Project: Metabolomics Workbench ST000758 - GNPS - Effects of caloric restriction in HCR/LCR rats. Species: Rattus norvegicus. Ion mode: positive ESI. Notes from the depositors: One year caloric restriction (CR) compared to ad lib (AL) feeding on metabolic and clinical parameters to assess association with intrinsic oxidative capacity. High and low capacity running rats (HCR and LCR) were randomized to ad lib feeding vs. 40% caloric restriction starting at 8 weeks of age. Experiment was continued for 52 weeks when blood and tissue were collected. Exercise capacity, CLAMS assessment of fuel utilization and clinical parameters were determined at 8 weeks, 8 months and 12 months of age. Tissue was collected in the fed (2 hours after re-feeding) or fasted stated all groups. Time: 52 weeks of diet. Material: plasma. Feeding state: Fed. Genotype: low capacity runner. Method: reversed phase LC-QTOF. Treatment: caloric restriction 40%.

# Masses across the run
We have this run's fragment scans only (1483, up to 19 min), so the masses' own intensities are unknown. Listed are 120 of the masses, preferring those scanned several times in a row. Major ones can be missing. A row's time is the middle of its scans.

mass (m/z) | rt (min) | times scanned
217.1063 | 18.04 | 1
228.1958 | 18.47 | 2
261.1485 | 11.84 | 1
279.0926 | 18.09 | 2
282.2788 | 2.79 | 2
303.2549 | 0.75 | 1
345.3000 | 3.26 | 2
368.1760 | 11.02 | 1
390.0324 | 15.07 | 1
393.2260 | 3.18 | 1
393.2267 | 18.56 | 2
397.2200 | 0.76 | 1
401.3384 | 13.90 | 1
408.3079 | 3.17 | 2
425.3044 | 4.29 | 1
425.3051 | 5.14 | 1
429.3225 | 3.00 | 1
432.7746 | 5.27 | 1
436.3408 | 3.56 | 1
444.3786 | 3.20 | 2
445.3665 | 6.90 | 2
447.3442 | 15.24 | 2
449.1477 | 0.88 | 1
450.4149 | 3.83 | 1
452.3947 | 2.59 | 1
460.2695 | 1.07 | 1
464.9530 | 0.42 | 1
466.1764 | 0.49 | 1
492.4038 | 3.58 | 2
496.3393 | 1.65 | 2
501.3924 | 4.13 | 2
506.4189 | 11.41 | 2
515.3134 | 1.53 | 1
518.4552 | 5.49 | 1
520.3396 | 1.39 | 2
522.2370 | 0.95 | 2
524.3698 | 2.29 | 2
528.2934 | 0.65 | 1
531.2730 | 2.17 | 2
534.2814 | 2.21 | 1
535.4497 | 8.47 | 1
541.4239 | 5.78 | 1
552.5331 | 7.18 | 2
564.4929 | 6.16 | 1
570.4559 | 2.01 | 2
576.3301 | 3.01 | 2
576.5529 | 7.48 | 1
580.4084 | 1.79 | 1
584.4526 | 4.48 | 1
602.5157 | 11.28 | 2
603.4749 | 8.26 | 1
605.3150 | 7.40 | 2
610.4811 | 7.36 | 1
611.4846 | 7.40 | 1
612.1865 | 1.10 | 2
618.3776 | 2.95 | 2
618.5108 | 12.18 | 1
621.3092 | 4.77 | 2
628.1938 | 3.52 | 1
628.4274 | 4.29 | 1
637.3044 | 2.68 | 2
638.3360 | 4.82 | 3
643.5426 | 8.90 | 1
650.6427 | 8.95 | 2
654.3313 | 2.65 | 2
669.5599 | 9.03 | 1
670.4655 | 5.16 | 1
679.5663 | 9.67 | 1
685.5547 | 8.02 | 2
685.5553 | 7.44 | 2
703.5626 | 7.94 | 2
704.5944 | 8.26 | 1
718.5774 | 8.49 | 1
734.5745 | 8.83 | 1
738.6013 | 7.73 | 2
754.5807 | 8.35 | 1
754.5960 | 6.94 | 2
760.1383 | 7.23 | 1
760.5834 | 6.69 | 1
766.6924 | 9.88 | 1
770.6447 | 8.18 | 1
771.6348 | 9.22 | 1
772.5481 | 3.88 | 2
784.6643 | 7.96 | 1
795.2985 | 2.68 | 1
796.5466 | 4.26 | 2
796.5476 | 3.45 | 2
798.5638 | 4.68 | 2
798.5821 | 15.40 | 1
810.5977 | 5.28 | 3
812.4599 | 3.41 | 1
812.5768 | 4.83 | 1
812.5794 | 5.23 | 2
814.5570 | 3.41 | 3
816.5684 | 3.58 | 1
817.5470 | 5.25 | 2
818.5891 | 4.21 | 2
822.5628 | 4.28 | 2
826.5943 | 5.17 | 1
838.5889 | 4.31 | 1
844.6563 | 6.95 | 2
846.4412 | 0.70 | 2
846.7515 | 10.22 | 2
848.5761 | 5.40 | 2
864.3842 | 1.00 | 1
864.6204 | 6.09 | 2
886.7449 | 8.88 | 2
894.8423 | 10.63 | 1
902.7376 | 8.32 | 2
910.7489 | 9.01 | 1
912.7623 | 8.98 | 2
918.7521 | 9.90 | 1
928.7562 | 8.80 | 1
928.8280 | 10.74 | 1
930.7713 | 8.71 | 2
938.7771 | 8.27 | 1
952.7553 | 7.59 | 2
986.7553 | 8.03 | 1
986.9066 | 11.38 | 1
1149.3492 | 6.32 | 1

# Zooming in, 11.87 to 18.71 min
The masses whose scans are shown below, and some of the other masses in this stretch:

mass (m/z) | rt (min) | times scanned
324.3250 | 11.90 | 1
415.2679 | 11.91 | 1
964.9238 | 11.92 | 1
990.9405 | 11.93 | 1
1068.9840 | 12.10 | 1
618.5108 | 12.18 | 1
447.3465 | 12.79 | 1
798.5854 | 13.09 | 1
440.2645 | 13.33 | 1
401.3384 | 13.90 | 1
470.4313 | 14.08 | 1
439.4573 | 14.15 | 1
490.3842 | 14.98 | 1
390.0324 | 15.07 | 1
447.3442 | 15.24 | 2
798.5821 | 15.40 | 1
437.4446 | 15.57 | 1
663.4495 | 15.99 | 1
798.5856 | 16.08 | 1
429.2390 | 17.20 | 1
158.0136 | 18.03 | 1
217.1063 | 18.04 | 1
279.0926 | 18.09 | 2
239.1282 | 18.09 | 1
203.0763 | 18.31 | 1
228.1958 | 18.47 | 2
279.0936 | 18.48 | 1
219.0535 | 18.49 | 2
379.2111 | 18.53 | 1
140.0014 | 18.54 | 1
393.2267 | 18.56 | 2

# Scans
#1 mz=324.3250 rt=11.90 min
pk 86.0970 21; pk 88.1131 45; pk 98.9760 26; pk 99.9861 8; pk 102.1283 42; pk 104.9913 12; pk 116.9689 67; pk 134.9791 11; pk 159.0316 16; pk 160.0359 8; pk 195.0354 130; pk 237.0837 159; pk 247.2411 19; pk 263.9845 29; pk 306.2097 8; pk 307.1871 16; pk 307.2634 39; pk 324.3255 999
By mass alone: 102.1283 C6H16N+, 88.1131 C5H14N+, 86.0970 C5H12N+.

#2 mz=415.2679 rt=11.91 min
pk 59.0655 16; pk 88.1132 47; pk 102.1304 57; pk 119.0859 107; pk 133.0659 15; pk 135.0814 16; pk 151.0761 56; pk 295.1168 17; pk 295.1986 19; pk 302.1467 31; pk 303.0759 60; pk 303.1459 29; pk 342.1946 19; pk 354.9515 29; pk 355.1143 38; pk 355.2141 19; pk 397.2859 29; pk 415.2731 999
By mass alone: 135.0814 C9H11O+, 119.0859 C9H11+, 88.1132 C5H14N+.

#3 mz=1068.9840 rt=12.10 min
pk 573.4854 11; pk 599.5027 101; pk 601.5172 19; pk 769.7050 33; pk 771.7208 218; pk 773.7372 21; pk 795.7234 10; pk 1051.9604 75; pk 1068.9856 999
C69H130NO6+; most likely C69H126O6 as [M+NH4]+. No structure assigned. Estimated probability 0.85. Class: Glycerolipids.
Annotated peaks:
m/z 599.5027 C39H67O4+
m/z 601.5172 C39H69O4+
m/z 769.7050 C51H93O4+
m/z 771.7208 C51H95O4+
m/z 773.7372 C51H97O4+
m/z 795.7234 C53H95O4+
m/z 1051.9604 C69H127O6+ (loss of NH3)
m/z 1068.9856 C69H130NO6+ (precursor)

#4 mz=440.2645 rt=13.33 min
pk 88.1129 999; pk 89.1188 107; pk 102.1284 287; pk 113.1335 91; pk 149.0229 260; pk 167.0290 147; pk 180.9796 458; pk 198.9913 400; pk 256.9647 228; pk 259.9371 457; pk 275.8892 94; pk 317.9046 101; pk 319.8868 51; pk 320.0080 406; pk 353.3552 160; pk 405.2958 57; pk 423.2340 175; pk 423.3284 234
By mass alone: 113.1335 C8H17+, 102.1284 C6H16N+, 88.1129 C5H14N+.

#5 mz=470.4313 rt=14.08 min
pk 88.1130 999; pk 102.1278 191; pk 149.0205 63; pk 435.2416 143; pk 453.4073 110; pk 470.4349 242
Precursor loses NH3 to 453.4073. Formula candidates: C27H56N3O3+, score 0.73; C32H56NO+, score 0.27. The first would be C27H55N3O3 as [M+H]+. If C27H56N3O3+: peaks explained: 453.4073 C27H53N2O3+, 102.1278 C6H16N+, 88.1130 C5H14N+.

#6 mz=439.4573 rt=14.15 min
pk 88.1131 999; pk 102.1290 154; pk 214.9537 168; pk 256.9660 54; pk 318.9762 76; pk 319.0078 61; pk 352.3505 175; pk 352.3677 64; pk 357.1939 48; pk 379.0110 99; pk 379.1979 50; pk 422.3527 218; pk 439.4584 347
By mass alone: 102.1290 C6H16N+, 88.1131 C5H14N+.

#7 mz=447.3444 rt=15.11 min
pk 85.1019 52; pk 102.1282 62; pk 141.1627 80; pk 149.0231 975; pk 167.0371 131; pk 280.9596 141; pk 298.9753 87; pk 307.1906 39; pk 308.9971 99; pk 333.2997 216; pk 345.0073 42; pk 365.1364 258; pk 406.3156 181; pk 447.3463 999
By mass alone: 102.1282 C6H16N+, 85.1019 C6H13+. Formula candidates: C28H47O4+, score 0.22. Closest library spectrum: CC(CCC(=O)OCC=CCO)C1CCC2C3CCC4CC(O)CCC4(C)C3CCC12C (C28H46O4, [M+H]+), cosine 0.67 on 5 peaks; too weak to name it.

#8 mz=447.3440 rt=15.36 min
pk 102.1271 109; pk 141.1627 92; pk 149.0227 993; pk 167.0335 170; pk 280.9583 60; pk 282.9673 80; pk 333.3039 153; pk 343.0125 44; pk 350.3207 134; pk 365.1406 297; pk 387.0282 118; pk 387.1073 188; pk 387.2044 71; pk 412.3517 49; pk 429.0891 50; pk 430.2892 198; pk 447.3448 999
Best ion formula, uncertain: C28H47O4+. Estimated probability 0.71.
Annotated peaks:
m/z 149.0227 C8H5O3+
m/z 167.0335 C8H7O4+
m/z 447.3448 C28H47O4+ (precursor)

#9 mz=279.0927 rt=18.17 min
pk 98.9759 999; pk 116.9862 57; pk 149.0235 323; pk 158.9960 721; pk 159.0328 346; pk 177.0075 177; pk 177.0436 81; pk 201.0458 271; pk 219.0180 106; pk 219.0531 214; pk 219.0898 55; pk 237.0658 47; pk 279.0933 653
The ion is C18H16OP+. Some main peaks are unassigned, so the spectrum may be mixed.

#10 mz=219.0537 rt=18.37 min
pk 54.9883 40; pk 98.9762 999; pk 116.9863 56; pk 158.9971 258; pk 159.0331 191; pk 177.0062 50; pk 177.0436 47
Likely metal adduct ion. Estimated probability 0.60.

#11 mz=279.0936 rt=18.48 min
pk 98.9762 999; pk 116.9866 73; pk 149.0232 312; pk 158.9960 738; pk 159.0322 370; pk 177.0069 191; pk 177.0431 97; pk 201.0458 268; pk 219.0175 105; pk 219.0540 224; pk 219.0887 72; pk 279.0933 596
The ion is C18H16OP+. Some main peaks are unassigned, so the spectrum may be mixed.

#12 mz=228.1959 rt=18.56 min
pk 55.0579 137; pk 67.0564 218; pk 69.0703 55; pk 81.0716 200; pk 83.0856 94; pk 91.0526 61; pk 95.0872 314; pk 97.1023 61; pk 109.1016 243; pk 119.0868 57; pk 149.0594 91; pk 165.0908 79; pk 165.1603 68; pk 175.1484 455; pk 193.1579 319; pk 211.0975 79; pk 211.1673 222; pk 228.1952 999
The ion is C13H26NO2+.

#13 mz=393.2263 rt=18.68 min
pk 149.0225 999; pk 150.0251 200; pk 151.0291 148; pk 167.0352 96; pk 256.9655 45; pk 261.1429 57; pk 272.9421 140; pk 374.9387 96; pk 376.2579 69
C22H33O6+; most likely C22H32O6 as [M+H]+. No structure assigned. Estimated probability 0.89.
Annotated peaks:
m/z 149.0225 C8H5O3+
m/z 167.0352 C8H7O4+

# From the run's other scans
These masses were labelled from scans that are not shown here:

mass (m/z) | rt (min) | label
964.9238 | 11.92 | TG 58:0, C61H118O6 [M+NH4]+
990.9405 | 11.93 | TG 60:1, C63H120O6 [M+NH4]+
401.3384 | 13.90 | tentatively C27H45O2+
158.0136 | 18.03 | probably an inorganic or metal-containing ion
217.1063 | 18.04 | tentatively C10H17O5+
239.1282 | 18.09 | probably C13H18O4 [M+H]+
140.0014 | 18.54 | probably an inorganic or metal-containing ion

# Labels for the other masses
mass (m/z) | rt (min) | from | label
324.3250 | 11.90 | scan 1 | no label
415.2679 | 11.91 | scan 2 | no label
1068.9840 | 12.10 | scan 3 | probably C69H126O6 [M+NH4]+
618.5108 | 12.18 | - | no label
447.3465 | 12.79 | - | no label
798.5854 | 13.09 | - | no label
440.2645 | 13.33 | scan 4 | no label
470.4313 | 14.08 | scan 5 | no label
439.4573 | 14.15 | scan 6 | no label
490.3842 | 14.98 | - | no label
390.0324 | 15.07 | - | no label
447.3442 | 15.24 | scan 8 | tentatively C28H47O4+
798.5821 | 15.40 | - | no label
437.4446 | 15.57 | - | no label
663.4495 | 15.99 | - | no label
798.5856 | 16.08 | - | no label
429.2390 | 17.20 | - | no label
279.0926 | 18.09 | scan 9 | probably C18H16OP+ (the spectrum may be mixed)
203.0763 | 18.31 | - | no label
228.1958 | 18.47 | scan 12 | probably C13H26NO2+
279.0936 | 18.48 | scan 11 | probably C18H16OP+ (the spectrum may be mixed)
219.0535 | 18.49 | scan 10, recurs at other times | probably a metal adduct ion (perhaps background, or a peak's tail)
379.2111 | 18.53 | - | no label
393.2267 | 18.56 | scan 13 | probably C22H32O6 [M+H]+